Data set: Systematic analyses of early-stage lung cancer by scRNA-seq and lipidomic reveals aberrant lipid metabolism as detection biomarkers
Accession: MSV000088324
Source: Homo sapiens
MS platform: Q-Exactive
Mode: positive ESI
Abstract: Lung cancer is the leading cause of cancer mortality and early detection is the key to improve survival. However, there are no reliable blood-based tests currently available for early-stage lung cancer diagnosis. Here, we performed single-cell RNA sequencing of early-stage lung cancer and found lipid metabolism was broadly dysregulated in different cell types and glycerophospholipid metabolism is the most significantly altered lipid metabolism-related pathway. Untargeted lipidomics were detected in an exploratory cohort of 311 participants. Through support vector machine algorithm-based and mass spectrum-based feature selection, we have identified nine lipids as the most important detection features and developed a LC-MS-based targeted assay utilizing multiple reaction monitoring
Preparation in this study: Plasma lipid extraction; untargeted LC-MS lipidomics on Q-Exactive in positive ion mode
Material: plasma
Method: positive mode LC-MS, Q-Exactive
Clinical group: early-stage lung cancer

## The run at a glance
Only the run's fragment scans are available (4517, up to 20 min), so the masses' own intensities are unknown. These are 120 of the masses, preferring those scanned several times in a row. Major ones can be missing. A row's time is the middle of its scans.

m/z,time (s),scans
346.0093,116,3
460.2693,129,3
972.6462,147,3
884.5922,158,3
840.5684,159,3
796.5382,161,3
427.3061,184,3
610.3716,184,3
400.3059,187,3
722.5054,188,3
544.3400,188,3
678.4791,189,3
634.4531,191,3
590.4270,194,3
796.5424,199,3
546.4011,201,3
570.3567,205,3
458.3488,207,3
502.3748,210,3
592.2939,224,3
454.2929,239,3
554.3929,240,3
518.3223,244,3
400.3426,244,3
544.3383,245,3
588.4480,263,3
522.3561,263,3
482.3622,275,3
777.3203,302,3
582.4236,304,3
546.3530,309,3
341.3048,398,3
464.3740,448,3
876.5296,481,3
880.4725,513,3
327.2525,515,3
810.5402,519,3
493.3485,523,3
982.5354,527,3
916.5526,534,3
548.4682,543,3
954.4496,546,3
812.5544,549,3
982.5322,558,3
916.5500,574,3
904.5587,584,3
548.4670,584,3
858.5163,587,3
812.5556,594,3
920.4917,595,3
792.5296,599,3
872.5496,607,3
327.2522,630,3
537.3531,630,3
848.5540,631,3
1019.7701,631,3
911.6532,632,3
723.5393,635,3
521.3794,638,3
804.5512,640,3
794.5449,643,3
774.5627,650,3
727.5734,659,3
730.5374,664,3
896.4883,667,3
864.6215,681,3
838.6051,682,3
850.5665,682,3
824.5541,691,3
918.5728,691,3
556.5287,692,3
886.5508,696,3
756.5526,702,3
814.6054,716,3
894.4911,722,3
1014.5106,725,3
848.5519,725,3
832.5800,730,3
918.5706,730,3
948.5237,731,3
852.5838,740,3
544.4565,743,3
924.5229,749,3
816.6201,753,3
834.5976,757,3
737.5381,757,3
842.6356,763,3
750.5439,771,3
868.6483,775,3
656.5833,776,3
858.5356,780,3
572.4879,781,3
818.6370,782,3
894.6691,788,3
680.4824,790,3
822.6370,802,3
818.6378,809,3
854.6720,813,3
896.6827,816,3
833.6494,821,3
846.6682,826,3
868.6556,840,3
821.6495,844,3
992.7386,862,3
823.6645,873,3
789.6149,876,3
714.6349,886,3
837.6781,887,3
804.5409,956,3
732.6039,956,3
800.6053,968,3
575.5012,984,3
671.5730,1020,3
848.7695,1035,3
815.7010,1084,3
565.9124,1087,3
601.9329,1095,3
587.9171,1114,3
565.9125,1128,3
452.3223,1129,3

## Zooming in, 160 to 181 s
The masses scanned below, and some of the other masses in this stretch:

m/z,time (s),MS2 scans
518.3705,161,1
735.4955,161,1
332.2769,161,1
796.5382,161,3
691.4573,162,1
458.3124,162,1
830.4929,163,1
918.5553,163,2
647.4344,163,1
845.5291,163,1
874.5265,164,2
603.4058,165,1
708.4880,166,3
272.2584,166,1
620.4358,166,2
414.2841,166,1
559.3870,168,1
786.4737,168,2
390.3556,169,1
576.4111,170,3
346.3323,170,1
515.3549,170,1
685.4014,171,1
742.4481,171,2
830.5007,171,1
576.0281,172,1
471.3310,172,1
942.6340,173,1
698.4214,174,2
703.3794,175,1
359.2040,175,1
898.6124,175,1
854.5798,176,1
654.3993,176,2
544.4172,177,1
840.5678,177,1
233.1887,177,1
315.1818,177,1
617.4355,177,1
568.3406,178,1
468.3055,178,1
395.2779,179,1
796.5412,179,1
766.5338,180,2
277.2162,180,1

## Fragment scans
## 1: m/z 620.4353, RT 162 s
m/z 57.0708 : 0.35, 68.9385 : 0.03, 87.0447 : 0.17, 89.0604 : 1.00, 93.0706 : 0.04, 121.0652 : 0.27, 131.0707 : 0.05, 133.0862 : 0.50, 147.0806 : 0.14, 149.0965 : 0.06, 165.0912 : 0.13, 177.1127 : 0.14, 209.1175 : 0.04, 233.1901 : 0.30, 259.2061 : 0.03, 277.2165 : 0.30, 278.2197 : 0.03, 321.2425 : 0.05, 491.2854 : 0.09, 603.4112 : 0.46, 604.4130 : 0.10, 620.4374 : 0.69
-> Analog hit: Nonoxynol-9 | CCCCCCCCCc1ccc(OCCOCCOCCOCCOCCOCCOCCOCCOCCO)cc1 | [M+NH4]+ | delta -14.0157 | -CH2. So [M+NH4]+ of C32H58O10. Most simply one CH2 fewer (demethylated form or lower homolog), position undetermined. The link is tentative.

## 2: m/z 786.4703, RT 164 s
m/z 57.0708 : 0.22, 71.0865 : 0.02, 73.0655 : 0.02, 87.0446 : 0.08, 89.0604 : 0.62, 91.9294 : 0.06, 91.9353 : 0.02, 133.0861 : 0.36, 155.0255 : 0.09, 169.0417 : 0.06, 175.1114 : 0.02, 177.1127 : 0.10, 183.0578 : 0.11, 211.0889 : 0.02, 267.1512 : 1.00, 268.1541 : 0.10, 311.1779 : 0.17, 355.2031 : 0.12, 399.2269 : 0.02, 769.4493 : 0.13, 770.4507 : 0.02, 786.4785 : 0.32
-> Neutral losses: NH3 to 769.4493. Small ions: 89.0604 C4H9O2+, 87.0446 C4H7O2+, 57.0708 C4H9+. Formula: undetermined. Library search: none.

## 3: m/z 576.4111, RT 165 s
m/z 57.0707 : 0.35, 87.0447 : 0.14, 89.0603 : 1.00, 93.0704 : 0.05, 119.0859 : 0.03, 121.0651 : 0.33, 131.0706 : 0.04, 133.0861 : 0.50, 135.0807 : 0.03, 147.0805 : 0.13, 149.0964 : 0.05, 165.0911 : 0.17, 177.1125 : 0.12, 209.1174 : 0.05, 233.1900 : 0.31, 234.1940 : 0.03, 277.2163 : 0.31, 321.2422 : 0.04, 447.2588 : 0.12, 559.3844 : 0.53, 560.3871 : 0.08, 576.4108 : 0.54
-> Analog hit: Nonoxynol-9 | CCCCCCCCCc1ccc(OCCOCCOCCOCCOCCOCCOCCOCCOCCO)cc1 | [M+NH4]+ | delta -58.0419 | -C3H6O. That gives C30H54O9 ([M+NH4]+). The scaffold is a hypothesis.

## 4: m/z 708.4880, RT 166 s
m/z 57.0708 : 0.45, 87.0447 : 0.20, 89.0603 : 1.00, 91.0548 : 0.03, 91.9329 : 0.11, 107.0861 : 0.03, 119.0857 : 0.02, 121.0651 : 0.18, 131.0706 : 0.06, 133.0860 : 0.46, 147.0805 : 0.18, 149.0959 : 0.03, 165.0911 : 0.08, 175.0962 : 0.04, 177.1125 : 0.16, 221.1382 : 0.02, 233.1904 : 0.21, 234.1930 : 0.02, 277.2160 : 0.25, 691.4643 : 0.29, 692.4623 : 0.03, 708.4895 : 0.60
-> Neutral losses: NH3 to 691.4643. Likely Octoxynol-11, CC(C)(C)CC(C)(C)c1ccc(OCCOCCOCCOCCOCCOCCOCCOCCOCCOCCOCCO)cc1 (C36H66O12, [M+NH4]+). Confidence 0.74. Likely class: Benzene and substituted derivatives.
Ranked candidates for C36H66O12 [M+NH4]+: Octoxynol-11, CC(C)(C)CC(C)(C)c1ccc(OCCOCCOCCOCCOCCOCCOCCOCCOCCOCCOCCO)cc1, p=74% | CCCCCCCCc1ccc(OCCOCCOCCOCCOCCOCCOCCOCCOCCOCCOCCO)cc1, p=3% | something else, p=23%

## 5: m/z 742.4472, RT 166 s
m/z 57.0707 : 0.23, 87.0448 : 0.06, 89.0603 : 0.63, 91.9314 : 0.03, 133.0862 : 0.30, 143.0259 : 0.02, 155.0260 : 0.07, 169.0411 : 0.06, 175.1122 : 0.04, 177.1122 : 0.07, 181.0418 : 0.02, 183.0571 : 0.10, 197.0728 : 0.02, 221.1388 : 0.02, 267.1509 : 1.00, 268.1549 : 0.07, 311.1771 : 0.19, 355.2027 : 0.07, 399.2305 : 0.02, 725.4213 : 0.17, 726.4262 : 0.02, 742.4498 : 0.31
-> Neutral losses: NH3 to 725.4213. Small ions: 89.0603 C4H9O2+, 87.0448 C4H7O2+, 57.0707 C4H9+. Candidate ion formulas, none certain: C37H64N3O12+ 0.33; C35H69NO13P+ 0.10. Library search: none.

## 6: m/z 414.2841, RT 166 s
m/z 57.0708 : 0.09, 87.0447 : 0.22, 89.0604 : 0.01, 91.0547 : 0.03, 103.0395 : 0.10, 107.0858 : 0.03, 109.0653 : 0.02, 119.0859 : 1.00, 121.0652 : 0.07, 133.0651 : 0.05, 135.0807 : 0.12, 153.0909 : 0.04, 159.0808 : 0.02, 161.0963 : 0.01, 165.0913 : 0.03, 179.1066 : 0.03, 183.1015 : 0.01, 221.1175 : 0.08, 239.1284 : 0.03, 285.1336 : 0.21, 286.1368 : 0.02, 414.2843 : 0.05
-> Small ions: 103.0395 C4H7O3+, 87.0447 C4H7O2+, 57.0708 C4H9+. Candidate ion formulas, none certain: C22H40NO6+ 0.53. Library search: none.

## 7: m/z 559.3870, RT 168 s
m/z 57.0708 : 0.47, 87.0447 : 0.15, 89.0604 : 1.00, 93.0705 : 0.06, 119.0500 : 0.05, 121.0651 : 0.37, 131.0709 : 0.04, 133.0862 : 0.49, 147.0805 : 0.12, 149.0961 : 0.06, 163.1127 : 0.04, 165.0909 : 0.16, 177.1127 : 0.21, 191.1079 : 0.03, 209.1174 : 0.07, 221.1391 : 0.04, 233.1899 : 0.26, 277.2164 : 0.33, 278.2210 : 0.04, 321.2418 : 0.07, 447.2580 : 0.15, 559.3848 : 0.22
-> [M+H]+ of C30H54O9; best candidate, uncertain: Anapoe-X-114, CC(C)(C)CC(C)(C)c1ccc(OCCOCCOCCOCCOCCOCCOCCOCCO)cc1. Confidence 0.70. Likely class: Benzene and substituted derivatives.
Ranked candidates for C30H54O9 [M+H]+: Anapoe-X-114, CC(C)(C)CC(C)(C)c1ccc(OCCOCCOCCOCCOCCOCCOCCOCCO)cc1, p=70% | something else, p=30%

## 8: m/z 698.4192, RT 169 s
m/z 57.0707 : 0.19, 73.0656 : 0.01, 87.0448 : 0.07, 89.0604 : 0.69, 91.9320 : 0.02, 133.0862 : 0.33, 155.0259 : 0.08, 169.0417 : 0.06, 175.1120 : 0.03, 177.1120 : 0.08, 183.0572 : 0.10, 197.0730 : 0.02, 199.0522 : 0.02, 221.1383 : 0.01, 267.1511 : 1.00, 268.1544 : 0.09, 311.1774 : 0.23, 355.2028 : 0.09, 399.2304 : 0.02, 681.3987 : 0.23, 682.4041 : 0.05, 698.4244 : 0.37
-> Neutral losses: NH3 to 681.3987. Small ions: 89.0604 C4H9O2+, 87.0448 C4H7O2+, 57.0707 C4H9+. Formula: undetermined. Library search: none.

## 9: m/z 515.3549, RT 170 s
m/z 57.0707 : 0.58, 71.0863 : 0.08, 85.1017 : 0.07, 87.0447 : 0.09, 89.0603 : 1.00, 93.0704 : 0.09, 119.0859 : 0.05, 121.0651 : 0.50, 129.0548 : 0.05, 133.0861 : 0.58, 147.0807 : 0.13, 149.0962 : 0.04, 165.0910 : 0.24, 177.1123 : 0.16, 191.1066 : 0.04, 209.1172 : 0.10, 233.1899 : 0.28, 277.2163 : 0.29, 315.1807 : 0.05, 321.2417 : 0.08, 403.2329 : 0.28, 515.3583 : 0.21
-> Likely CC(C)(C)CC(C)(C)c1ccc(OCCOCCOCCOCCOCCOCCOCCO)cc1 (C28H50O8, [M+H]+). Confidence 0.71. Likely class: Benzene and substituted derivatives.
Ranked candidates for C28H50O8 [M+H]+: CC(C)(C)CC(C)(C)c1ccc(OCCOCCOCCOCCOCCOCCOCCO)cc1, p=71% | something else, p=29%

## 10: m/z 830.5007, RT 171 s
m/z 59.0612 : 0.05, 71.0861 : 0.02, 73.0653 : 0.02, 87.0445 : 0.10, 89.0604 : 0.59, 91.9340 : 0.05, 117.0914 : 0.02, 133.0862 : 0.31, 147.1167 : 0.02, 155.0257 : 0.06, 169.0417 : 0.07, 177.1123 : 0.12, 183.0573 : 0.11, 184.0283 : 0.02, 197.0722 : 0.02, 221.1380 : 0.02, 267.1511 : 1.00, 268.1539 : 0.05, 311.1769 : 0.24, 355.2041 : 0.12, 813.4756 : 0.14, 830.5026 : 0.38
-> Neutral losses: NH3 to 813.4756. Small ions: 89.0604 C4H9O2+, 87.0445 C4H7O2+. Formula: undetermined. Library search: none.

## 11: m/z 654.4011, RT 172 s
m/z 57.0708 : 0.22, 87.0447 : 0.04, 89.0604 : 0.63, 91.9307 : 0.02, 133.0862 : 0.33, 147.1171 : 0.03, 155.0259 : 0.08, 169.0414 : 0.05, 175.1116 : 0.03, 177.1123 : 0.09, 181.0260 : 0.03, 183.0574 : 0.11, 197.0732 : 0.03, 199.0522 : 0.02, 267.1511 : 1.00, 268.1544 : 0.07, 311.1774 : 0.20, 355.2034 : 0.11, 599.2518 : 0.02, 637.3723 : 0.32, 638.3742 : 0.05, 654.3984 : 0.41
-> Small ions: 89.0604 C4H9O2+, 57.0708 C4H9+. Formula: undetermined. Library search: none.

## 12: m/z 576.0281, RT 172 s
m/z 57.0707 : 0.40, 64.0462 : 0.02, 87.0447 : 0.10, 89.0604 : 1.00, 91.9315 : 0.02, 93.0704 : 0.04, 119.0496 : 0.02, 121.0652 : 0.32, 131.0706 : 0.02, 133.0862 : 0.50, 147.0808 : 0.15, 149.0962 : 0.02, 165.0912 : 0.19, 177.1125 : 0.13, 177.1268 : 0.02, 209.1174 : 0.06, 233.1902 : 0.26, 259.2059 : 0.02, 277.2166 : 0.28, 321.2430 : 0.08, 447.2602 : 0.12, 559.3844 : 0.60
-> Small ions: 89.0604 C4H9O2+, 87.0447 C4H7O2+, 57.0707 C4H9+. Formula: undetermined. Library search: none.

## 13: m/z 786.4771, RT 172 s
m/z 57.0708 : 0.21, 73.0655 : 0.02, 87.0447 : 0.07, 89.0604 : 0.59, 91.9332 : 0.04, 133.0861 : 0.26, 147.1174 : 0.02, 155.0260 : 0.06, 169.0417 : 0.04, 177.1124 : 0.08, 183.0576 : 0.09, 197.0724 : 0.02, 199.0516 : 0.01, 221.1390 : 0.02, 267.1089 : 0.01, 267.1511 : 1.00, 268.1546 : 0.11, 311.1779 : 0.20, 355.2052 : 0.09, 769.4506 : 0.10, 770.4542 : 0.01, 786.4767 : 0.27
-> Neutral losses: NH3 to 769.4506. Small ions: 89.0604 C4H9O2+, 87.0447 C4H7O2+, 57.0708 C4H9+. Formula: undetermined. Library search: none.

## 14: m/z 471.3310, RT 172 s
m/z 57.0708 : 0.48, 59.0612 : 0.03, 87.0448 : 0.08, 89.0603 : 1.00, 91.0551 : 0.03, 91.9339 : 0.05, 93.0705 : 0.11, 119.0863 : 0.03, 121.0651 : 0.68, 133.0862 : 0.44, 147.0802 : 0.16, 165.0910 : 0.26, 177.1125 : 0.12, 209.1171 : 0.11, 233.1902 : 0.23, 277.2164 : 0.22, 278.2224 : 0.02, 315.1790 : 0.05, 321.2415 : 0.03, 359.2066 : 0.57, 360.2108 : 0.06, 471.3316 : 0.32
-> Likely CC(C)(C)CC(C)(C)c1ccc(OCCOCCOCCOCCOCCOCCO)cc1 (C26H46O7, [M+H]+). Confidence 0.71. Likely class: Benzene and substituted derivatives.
Ranked candidates for C26H46O7 [M+H]+: CC(C)(C)CC(C)(C)c1ccc(OCCOCCOCCOCCOCCOCCO)cc1, p=71% | something else, p=29%

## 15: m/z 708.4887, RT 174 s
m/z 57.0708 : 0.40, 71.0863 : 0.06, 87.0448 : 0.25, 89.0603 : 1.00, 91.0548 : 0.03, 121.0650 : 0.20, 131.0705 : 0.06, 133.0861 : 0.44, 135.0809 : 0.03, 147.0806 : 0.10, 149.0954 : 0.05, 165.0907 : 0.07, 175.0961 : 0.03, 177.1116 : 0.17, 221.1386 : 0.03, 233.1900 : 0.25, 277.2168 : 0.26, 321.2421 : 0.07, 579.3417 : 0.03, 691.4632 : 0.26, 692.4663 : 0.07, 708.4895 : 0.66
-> Neutral losses: NH3 to 691.4632. Likely Octoxynol-11, CC(C)(C)CC(C)(C)c1ccc(OCCOCCOCCOCCOCCOCCOCCOCCOCCOCCOCCO)cc1 (C36H66O12, [M+NH4]+). Confidence 0.74. Likely class: Benzene and substituted derivatives.
Ranked candidates for C36H66O12 [M+NH4]+: Octoxynol-11, CC(C)(C)CC(C)(C)c1ccc(OCCOCCOCCOCCOCCOCCOCCOCCOCCOCCOCCO)cc1, p=74% | CCCCCCCCc1ccc(OCCOCCOCCOCCOCCOCCOCCOCCOCCOCCOCCO)cc1, p=3% | something else, p=23%

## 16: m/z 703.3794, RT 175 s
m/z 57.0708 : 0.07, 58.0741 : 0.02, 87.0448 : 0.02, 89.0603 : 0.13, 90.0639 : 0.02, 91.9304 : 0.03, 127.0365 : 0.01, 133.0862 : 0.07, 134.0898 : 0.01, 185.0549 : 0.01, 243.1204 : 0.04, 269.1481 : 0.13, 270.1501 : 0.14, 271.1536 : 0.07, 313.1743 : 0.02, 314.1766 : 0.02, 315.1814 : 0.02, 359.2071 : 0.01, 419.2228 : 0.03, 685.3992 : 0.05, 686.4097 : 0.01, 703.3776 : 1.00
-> Small ions: 89.0603 C4H9O2+, 87.0448 C4H7O2+, 57.0708 C4H9+. Formula: undetermined. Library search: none.

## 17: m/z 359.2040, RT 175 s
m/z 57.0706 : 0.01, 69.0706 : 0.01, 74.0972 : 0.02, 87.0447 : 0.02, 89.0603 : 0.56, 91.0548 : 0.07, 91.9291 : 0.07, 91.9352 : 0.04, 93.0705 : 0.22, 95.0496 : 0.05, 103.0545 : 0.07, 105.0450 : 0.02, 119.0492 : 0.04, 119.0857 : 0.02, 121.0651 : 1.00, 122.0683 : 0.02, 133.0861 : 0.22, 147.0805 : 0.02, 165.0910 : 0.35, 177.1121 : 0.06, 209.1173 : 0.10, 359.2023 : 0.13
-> [M+H]+ of C18H30O7; best candidate, uncertain: OCCOCCOCCOCCOCCOCCOc1ccccc1. Confidence 0.67. Likely class: Phenol ethers.
Ranked candidates for C18H30O7 [M+H]+: OCCOCCOCCOCCOCCOCCOc1ccccc1, p=67% | something else, p=33%

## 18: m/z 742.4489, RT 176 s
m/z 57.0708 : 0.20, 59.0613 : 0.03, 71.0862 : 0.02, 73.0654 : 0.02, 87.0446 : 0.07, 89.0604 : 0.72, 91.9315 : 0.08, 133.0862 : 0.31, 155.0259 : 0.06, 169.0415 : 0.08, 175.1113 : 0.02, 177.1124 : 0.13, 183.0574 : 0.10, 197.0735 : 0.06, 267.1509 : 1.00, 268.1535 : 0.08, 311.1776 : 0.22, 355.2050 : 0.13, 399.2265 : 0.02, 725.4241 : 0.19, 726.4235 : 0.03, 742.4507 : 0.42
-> Neutral losses: NH3 to 725.4241. Small ions: 89.0604 C4H9O2+, 87.0446 C4H7O2+, 57.0708 C4H9+. Candidate ion formulas, none certain: C37H64N3O12+ 0.28. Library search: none.

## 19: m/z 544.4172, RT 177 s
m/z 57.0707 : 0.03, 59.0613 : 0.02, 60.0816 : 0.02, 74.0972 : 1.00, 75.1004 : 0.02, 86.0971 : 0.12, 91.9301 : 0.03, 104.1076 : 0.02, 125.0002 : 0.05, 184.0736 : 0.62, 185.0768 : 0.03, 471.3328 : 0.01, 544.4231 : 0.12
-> Small ions: 86.0971 C5H12N+, 74.0972 C4H12N+. Formula: undetermined. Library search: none.

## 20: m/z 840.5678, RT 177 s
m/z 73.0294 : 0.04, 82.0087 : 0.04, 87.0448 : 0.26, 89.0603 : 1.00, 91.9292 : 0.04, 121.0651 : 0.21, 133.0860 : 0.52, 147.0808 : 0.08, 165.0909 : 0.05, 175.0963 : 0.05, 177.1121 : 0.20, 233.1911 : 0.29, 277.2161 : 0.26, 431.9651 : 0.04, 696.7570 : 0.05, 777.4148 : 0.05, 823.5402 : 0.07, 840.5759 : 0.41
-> Likely formula C42H78O15 ([M+NH4]+, ion C42H82NO15+). Confidence 0.72.

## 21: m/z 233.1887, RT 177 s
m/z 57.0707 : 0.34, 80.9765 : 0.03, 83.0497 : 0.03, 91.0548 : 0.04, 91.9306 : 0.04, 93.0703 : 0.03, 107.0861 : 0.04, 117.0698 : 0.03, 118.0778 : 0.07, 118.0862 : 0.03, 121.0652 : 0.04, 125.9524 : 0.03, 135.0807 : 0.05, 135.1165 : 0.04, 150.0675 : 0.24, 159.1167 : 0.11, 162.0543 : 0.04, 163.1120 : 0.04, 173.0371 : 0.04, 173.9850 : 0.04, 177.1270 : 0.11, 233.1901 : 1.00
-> Ion formula C16H25O+; adduct and structure open. Confidence 1.00.

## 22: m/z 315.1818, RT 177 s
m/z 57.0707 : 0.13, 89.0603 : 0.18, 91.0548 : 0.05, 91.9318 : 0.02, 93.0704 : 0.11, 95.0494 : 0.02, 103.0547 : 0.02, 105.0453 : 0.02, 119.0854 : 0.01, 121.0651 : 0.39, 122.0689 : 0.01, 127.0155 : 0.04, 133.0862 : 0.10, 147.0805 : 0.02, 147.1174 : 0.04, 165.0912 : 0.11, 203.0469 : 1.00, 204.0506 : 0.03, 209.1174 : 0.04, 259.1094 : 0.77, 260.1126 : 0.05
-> Ion formula C16H27O6+; adduct and structure open. Possibly formed in the source. Some main peaks are unassigned, so the spectrum may be mixed.

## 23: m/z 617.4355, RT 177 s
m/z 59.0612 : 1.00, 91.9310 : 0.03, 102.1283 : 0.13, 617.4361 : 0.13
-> Tentative composition C32H61N2O9+. Another ion of the same compound would help confirm this. Confidence 0.57.

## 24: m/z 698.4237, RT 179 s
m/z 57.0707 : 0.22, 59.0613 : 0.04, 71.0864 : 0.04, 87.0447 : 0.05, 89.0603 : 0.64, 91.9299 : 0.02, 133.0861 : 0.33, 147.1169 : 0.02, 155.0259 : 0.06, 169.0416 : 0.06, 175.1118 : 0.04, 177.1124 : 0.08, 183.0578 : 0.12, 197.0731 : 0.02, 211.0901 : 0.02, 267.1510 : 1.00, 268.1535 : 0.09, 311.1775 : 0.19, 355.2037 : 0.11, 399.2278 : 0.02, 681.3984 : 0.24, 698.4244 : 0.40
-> Neutral losses: NH3 to 681.3984. Small ions: 89.0603 C4H9O2+, 57.0707 C4H9+. Candidate ion formulas, none certain: C33H65NO12P+ 0.44; C35H60N3O11+ 0.17. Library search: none.

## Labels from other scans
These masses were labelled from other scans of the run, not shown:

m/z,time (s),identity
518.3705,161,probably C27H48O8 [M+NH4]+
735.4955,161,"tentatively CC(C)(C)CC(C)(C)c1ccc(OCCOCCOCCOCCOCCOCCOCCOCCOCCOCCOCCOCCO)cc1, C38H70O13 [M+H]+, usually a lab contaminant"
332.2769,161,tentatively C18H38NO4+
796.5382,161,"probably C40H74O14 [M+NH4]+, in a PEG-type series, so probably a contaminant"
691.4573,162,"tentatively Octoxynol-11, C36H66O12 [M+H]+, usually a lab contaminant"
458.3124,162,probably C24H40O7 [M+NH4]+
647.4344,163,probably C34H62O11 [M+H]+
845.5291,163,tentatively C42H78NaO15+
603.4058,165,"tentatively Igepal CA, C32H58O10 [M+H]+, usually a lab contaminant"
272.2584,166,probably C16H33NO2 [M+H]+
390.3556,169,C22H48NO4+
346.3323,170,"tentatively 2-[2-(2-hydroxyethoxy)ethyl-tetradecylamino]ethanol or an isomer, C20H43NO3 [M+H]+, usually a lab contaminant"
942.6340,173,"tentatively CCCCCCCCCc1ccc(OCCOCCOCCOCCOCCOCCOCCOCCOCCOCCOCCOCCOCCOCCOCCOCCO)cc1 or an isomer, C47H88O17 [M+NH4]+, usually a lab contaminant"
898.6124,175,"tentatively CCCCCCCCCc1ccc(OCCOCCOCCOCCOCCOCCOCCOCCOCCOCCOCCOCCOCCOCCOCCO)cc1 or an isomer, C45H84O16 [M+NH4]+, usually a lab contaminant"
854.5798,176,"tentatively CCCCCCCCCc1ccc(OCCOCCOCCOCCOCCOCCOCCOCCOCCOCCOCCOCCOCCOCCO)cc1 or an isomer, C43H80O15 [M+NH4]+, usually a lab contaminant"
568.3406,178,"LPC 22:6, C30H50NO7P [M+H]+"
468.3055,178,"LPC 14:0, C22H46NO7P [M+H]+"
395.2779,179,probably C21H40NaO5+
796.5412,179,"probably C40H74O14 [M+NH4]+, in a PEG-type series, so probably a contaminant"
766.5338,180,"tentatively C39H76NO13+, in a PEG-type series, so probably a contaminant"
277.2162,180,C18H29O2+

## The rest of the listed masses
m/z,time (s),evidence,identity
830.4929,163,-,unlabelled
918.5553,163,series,"likely an ethoxylated polymer, in a series with steps of C2H4O"
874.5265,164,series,"likely an ethoxylated polymer, in a series with steps of C2H4O"
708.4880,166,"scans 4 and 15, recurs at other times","likely Octoxynol-11, C36H66O12 [M+NH4]+, usually a lab contaminant (perhaps background, or a peak's tail)"
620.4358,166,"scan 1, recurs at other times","probably C32H58O10 [M+NH4]+ (perhaps background, or a peak's tail)"
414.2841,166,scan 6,unlabelled
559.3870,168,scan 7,"tentatively Anapoe-X-114, C30H54O9 [M+H]+, usually a lab contaminant"
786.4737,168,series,"likely an ethoxylated polymer, in a series with steps of C2H4O"
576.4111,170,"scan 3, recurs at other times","probably C30H54O9 [M+NH4]+ (perhaps background, or a peak's tail)"
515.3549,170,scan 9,"likely CC(C)(C)CC(C)(C)c1ccc(OCCOCCOCCOCCOCCOCCOCCO)cc1, C28H50O8 [M+H]+, usually a lab contaminant"
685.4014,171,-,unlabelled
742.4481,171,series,"likely an ethoxylated polymer, in a series with steps of C2H4O"
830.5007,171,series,"likely an ethoxylated polymer, in a series with steps of C2H4O"
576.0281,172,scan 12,unlabelled
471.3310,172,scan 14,"likely CC(C)(C)CC(C)(C)c1ccc(OCCOCCOCCOCCOCCOCCO)cc1, C26H46O7 [M+H]+, usually a lab contaminant"
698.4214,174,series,"likely an ethoxylated polymer, in a series with steps of C2H4O"
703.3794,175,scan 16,unlabelled
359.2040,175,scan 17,"tentatively OCCOCCOCCOCCOCCOCCOc1ccccc1, C18H30O7 [M+H]+, usually a lab contaminant"
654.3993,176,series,"likely an ethoxylated polymer, in a series with steps of C2H4O"
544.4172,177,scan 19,unlabelled
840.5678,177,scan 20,"probably C42H78O15 [M+NH4]+, in a PEG-type series, so probably a contaminant"
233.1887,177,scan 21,C16H25O+
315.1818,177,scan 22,probably C16H27O6+ (the spectrum may be mixed)
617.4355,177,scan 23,tentatively C32H61N2O9+